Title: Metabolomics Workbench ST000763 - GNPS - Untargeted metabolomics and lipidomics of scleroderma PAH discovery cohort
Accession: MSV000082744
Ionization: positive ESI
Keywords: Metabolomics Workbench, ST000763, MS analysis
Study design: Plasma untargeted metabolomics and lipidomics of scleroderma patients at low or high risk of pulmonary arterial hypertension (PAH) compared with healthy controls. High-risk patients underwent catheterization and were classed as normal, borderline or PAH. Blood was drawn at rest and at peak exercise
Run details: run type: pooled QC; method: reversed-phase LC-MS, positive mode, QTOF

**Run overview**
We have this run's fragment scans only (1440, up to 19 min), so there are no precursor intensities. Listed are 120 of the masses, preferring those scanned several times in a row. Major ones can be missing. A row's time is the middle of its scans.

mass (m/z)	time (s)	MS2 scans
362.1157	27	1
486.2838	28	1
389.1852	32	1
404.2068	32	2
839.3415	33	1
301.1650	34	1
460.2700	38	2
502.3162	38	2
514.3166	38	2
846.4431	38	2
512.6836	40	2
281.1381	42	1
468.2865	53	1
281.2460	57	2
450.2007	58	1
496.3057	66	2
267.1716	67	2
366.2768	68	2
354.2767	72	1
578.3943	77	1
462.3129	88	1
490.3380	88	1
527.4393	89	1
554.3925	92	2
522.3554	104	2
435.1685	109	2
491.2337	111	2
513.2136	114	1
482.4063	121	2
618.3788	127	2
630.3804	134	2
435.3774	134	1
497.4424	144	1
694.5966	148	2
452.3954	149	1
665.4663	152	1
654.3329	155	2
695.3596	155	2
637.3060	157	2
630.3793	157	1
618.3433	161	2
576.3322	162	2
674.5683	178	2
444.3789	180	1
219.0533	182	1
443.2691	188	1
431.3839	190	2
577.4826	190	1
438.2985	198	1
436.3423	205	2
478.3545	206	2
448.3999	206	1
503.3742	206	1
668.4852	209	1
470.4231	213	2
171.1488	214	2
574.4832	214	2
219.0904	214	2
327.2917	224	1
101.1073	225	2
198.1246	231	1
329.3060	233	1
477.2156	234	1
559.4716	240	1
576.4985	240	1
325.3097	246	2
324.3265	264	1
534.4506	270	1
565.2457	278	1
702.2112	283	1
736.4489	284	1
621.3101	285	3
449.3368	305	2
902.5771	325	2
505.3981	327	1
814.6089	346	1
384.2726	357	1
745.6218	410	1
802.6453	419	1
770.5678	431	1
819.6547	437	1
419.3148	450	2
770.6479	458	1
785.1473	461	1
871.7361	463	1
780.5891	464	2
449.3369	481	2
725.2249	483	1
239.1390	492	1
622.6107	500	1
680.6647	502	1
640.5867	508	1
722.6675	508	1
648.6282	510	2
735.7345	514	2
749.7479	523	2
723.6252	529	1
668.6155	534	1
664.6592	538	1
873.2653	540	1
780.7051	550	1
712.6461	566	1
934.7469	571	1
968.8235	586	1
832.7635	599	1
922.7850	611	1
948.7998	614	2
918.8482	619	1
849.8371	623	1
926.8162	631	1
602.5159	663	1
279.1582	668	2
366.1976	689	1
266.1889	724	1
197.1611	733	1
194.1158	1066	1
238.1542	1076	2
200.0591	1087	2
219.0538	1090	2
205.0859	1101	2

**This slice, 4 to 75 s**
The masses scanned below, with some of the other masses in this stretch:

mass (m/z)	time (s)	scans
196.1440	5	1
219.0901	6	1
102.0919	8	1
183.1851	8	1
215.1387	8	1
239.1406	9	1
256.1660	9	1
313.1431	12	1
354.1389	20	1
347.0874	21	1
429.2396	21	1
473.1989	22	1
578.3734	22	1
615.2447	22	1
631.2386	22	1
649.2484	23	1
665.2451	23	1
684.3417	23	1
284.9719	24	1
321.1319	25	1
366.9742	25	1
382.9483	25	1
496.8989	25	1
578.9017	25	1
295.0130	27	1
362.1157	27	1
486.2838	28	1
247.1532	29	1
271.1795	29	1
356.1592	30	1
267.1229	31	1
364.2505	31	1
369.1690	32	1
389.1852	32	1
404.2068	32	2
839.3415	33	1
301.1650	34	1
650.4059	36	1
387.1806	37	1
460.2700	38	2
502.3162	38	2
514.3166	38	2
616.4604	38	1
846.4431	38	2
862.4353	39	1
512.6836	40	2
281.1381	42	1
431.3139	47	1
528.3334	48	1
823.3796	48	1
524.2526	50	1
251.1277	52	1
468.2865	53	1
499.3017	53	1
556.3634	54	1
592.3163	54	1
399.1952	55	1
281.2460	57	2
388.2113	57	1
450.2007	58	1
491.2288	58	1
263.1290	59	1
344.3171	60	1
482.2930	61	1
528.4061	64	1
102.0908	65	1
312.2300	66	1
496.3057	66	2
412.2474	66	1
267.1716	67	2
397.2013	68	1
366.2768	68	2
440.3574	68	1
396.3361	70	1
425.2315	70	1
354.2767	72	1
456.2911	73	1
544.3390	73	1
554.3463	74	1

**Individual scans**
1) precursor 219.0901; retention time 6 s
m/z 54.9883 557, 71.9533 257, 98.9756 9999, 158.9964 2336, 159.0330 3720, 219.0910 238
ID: Reads as metal adduct ion.

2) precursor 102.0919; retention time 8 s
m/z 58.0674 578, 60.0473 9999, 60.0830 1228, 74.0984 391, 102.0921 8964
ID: Best ion formula, uncertain: C5H12NO+.

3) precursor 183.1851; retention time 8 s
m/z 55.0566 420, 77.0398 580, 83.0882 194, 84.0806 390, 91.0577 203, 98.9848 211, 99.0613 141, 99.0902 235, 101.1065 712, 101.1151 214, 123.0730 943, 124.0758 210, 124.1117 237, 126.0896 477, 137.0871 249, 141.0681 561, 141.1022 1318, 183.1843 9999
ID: Losses from the precursor: C3H9N to 124.1117. Fragments with one fitting formula: 101.1065 C5H13N2+, 84.0806 C5H10N+. Commonly read as 84.0806 (lysine or pipecolate immonium), though other structures fit. No formula scored well. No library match.

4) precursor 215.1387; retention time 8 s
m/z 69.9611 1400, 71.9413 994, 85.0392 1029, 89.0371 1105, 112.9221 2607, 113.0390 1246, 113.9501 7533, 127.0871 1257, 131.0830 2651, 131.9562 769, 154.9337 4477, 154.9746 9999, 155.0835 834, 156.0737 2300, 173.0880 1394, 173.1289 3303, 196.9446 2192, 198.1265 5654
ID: Losses from the precursor: C2H2O to 173.1289. Fragments with one fitting formula: 85.0392 C3H5N2O+. No formula scored well. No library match.

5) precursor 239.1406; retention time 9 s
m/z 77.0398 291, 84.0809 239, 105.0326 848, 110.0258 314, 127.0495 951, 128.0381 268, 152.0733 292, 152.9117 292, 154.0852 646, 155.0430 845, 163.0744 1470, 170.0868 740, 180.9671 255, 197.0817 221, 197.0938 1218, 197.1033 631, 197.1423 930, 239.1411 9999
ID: Losses from the precursor: C3H6 to 197.0938. Fragments with one fitting formula: 84.0809 C5H10N+, 77.0398 C6H5+. Commonly read as 84.0809 (lysine or pipecolate immonium), though other structures fit. No formula scored well. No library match.

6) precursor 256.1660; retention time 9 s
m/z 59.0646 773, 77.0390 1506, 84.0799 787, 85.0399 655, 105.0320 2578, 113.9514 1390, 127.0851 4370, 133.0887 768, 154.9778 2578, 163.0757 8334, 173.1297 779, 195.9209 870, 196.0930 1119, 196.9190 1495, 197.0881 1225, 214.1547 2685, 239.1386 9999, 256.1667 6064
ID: Best ion formula, uncertain: C12H22N3O3+.
Fragment ions:
- 77.0390 C6H5+
- 84.0799 C5H10N+
- 85.0399 C3H5N2O+
- 105.0320 C5H3N3+•
- 163.0757 C10H11O2+
- 173.1297 C8H17N2O2+
- 214.1547 C10H20N3O2+
- 239.1386 C12H19N2O3+
- 256.1667 precursor

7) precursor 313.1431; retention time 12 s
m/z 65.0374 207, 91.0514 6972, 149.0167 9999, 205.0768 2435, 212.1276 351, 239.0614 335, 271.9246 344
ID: Best ion formula, uncertain: C19H21O4+. Much of the strong signal is not assigned to this ion.

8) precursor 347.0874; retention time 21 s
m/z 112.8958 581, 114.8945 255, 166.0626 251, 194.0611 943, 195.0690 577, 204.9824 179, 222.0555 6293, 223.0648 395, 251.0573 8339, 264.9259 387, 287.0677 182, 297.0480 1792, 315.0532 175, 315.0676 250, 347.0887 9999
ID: [M+H]+ of C16H14N2O7; a weak lead is COC(=O)c1c(C)nc(CO)c(C(=O)O)c1-c1ccccc1[N+](=O)[O-] or something close to it. Likely class: Benzene and substituted derivatives.
Fragment ions:
- 194.0611 C13H8NO+
- 222.0555 C14H8NO2+
- 251.0573 C12H11O6+
- 347.0887 precursor
Possible structures for C16H14N2O7 [M+H]+ (probability):
- COC(=O)c1c(C)nc(CO)c(C(=O)O)c1-c1ccccc1[N+](=O)[O-]: 35%
- COC(=O)c1c(C)nc(CO)c(C(=O)O)c1-c1cccc([N+](=O)[O-])c1 (in silico): 4%
- not listed: 61%

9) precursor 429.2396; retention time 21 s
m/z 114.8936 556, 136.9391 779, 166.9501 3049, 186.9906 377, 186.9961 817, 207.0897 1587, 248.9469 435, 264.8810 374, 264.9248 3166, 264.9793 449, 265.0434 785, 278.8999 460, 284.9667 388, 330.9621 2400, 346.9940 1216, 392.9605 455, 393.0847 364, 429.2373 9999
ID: Best ion formula, uncertain: C25H29N6O+. A better scan would help confirm this.

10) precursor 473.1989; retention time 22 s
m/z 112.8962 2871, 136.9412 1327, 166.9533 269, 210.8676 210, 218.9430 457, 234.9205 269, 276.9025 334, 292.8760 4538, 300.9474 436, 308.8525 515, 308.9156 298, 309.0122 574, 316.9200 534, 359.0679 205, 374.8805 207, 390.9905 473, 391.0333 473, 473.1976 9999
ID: Best ion formula, uncertain: C20H34NaO11+. This ion alone may not settle the call.

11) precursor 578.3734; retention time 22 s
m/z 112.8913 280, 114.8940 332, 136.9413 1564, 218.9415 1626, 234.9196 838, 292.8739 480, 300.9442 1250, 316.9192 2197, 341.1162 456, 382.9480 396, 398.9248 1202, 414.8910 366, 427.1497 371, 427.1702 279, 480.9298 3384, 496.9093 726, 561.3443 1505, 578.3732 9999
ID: Best ion formula, uncertain: C25H56NO13+. The call may need more than this one scan.

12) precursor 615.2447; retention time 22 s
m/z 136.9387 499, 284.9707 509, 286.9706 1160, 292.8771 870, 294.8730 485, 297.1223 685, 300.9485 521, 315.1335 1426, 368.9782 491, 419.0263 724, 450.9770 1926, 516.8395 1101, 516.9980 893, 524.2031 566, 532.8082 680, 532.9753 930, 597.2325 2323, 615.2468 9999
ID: Ion C33H35N4O8+, likely [M+H]+ of C33H34N4O8; structure open.

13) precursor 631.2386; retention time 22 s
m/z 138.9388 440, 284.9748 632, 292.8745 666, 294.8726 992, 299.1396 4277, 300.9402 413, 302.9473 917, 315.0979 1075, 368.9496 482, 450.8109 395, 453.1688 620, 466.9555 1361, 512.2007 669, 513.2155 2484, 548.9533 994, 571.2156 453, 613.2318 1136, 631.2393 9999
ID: Best ion formula, uncertain: C33H35N4O9+.
Fragment ions:
- 299.1396 C17H19N2O3+
- 315.0979 C16H15N2O5+
- 512.2007 C26H30N3O8+
- 571.2156 C31H31N4O7+
- 613.2318 C33H33N4O8+
- 631.2393 precursor

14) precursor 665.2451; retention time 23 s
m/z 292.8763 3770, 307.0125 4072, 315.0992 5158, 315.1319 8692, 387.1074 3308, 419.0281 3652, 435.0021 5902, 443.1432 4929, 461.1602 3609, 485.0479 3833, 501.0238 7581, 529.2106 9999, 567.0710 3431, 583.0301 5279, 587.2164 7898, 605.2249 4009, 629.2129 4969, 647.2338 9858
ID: Losses from the precursor: H2O to 647.2338, C2H4O2 to 605.2249. Tentative formulas, best first: C33H37N4O11+ 0.14; C36H38N2NaO9+ 0.11. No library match.

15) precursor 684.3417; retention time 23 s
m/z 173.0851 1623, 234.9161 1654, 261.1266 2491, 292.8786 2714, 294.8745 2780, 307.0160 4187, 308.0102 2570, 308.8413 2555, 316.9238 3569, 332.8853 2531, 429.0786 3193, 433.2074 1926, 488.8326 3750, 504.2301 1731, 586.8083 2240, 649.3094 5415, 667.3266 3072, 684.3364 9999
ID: Ion formula C30H54NO16+; adduct and structure open. A better scan would help confirm this.

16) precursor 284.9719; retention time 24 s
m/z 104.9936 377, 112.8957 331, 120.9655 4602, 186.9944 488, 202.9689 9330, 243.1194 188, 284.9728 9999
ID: Reads as inorganic or metal-containing ion.

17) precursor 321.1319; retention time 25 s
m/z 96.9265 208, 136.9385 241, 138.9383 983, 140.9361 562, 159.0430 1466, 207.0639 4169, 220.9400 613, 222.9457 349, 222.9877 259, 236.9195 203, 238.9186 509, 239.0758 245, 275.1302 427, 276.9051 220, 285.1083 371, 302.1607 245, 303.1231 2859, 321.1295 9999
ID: Losses from the precursor: H2O to 303.1231. Tentative formulas, best first: C15H22NaO6+ 0.28. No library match.

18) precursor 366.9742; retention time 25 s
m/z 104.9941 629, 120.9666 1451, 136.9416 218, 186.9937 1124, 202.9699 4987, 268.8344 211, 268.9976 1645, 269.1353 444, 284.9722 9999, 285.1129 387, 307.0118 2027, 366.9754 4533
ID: Reads as inorganic or metal-containing ion.

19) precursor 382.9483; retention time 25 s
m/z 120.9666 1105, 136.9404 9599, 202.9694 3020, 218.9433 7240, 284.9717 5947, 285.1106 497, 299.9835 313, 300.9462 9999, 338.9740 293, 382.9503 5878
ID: Reads as inorganic or metal-containing ion.

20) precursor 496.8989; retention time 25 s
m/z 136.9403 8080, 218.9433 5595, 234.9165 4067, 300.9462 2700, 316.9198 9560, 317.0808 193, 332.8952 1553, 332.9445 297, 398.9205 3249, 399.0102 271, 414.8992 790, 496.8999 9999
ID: Reads as inorganic or metal-containing ion.

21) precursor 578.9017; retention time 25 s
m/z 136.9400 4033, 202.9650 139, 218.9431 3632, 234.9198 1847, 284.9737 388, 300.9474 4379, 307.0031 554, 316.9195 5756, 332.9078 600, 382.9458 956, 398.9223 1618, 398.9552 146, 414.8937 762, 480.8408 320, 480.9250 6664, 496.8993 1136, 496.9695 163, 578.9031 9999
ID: Reads as inorganic or metal-containing ion.

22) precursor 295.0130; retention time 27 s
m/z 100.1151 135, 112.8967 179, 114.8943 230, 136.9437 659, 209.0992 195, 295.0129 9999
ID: Reads as inorganic or metal-containing ion. A better scan would help confirm this.

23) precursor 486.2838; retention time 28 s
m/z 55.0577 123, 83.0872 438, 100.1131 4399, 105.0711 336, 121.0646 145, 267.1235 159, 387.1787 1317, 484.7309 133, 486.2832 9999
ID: Fragments with one fitting formula: 105.0711 C8H9+, 100.1131 C6H14N+. Tentative formulas, best first: C28H40NO6+ 0.33; C21H45NO9P+ 0.13. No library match.

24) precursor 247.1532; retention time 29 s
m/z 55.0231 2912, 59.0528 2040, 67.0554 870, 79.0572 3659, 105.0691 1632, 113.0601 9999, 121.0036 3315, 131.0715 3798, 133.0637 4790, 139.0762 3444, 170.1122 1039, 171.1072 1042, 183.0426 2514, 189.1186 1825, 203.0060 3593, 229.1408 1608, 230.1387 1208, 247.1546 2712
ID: Ion C12H23O5+, likely [M+H]+ of C12H22O5; structure open.

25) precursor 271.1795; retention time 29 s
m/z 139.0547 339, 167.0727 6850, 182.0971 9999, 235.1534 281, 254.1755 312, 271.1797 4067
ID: [M+H]+ of C17H22N2O, probably Doxylamine, CN(C)CCOC(C)(c1ccccc1)c1ccccn1. Likely class: Benzene and substituted derivatives.
Fragment ions:
- 167.0727 C12H9N+•
- 182.0971 C13H12N+ from *C(C)(c1ccccc1)c1ccccn1
- 271.1797 precursor
Possible structures for C17H22N2O [M+H]+ (probability):
- Doxylamine, CN(C)CCOC(C)(c1ccccc1)c1ccccn1: 84%
- not listed: 16%

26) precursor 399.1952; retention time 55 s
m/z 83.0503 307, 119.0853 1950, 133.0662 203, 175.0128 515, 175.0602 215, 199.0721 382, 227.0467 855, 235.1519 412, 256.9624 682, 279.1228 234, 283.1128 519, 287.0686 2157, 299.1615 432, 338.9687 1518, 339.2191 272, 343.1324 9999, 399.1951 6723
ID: Losses from the precursor: C4H8 to 343.1324. Fragments with one fitting formula: 119.0853 C9H11+. No formula scored well. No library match.

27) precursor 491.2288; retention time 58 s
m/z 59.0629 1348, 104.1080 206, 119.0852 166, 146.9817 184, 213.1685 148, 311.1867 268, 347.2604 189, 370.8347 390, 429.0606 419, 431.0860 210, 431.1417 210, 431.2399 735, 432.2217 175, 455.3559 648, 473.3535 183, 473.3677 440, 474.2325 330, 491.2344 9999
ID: Fragments with one fitting formula: 119.0852 C9H11+, 104.1080 C5H14NO+. Commonly read as 104.1080 (choline), though other structures fit. No formula scored well. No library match.

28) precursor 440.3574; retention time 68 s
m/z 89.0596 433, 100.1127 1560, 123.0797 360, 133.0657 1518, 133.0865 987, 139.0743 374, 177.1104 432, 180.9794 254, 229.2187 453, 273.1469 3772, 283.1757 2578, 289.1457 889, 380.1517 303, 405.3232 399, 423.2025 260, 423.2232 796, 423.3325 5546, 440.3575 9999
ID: Ion formula C22H50NO7+; adduct and structure open.
Fragment ions:
- 89.0596 C4H9O2+
- 123.0797 C8H11O+
- 133.0657 C9H9O+
- 133.0865 C6H13O3+
- 283.1757 C12H27O7+
- 405.3232 C22H45O6+
- 423.3325 C22H47O7+
- 440.3575 precursor

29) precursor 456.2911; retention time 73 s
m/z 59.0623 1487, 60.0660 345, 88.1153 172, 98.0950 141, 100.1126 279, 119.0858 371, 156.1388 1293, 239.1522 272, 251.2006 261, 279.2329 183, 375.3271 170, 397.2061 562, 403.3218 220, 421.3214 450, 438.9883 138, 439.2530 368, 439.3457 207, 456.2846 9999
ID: Fragments with one fitting formula: 119.0858 C9H11+, 100.1126 C6H14N+. No formula scored well. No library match.

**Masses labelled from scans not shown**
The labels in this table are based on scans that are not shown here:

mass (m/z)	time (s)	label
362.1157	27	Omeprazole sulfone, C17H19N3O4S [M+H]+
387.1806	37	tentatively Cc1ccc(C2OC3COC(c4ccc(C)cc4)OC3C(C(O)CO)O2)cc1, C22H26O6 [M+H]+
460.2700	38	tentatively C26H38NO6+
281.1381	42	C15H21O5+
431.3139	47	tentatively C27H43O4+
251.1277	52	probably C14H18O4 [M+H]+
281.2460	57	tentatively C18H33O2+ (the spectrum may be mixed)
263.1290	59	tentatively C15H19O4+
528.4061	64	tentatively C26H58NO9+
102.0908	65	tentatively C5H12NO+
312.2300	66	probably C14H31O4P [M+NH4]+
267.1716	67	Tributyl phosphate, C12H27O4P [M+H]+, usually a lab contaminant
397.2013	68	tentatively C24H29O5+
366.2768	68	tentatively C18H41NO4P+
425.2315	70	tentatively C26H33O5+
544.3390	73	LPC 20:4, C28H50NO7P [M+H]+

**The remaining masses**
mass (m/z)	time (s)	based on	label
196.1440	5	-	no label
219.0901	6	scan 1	probably a metal adduct ion
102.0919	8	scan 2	tentatively C5H12NO+
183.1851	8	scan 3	no label
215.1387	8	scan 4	no label
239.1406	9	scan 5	no label
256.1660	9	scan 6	tentatively C12H22N3O3+
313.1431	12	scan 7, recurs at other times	tentatively C19H21O4+ (the spectrum may be mixed) (perhaps background, or a peak's tail)
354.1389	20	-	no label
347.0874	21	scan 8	tentatively COC(=O)c1c(C)nc(CO)c(C(=O)O)c1-c1ccccc1[N+](=O)[O-] or an isomer, C16H14N2O7 [M+H]+
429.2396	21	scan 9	tentatively C25H29N6O+
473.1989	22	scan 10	tentatively C20H34NaO11+
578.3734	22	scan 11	tentatively C25H56NO13+
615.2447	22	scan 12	probably C33H34N4O8 [M+H]+
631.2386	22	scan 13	tentatively C33H35N4O9+
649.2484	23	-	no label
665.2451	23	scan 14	no label
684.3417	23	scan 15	probably C30H54NO16+
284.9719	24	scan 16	probably an inorganic or metal-containing ion
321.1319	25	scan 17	no label
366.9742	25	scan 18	probably an inorganic or metal-containing ion
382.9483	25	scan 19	probably an inorganic or metal-containing ion
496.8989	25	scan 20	probably an inorganic or metal-containing ion
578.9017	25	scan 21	probably an inorganic or metal-containing ion
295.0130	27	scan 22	probably an inorganic or metal-containing ion
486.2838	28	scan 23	no label
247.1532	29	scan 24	probably C12H22O5 [M+H]+
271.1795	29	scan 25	likely Doxylamine, C17H22N2O [M+H]+
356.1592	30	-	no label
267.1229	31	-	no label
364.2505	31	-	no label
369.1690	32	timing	probably [M+H-H2O]+ of the molecule that gives 387.1806 (C22H26O6)
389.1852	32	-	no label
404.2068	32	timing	probably [M+NH4]+ of the molecule that gives 387.1806 (C22H26O6)
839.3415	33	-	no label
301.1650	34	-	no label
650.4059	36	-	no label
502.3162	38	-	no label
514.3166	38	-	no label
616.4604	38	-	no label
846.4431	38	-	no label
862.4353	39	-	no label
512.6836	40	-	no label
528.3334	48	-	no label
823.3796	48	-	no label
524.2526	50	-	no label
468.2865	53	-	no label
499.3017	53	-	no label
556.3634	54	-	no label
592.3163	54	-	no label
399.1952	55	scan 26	no label
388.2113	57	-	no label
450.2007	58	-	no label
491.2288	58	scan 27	no label
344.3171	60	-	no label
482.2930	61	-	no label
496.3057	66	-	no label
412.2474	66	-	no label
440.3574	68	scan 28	C22H50NO7+
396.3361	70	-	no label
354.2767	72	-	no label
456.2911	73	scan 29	no label
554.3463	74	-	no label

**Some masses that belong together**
- At 37 s, 3 masses probably come from one molecule, tentatively Cc1ccc(C2OC3COC(c4ccc(C)cc4)OC3C(C(O)CO)O2)cc1 (C22H26O6): 387.1806 [M+H]+, 404.2068 [M+NH4]+ and 369.1690 [M+H-H2O]+.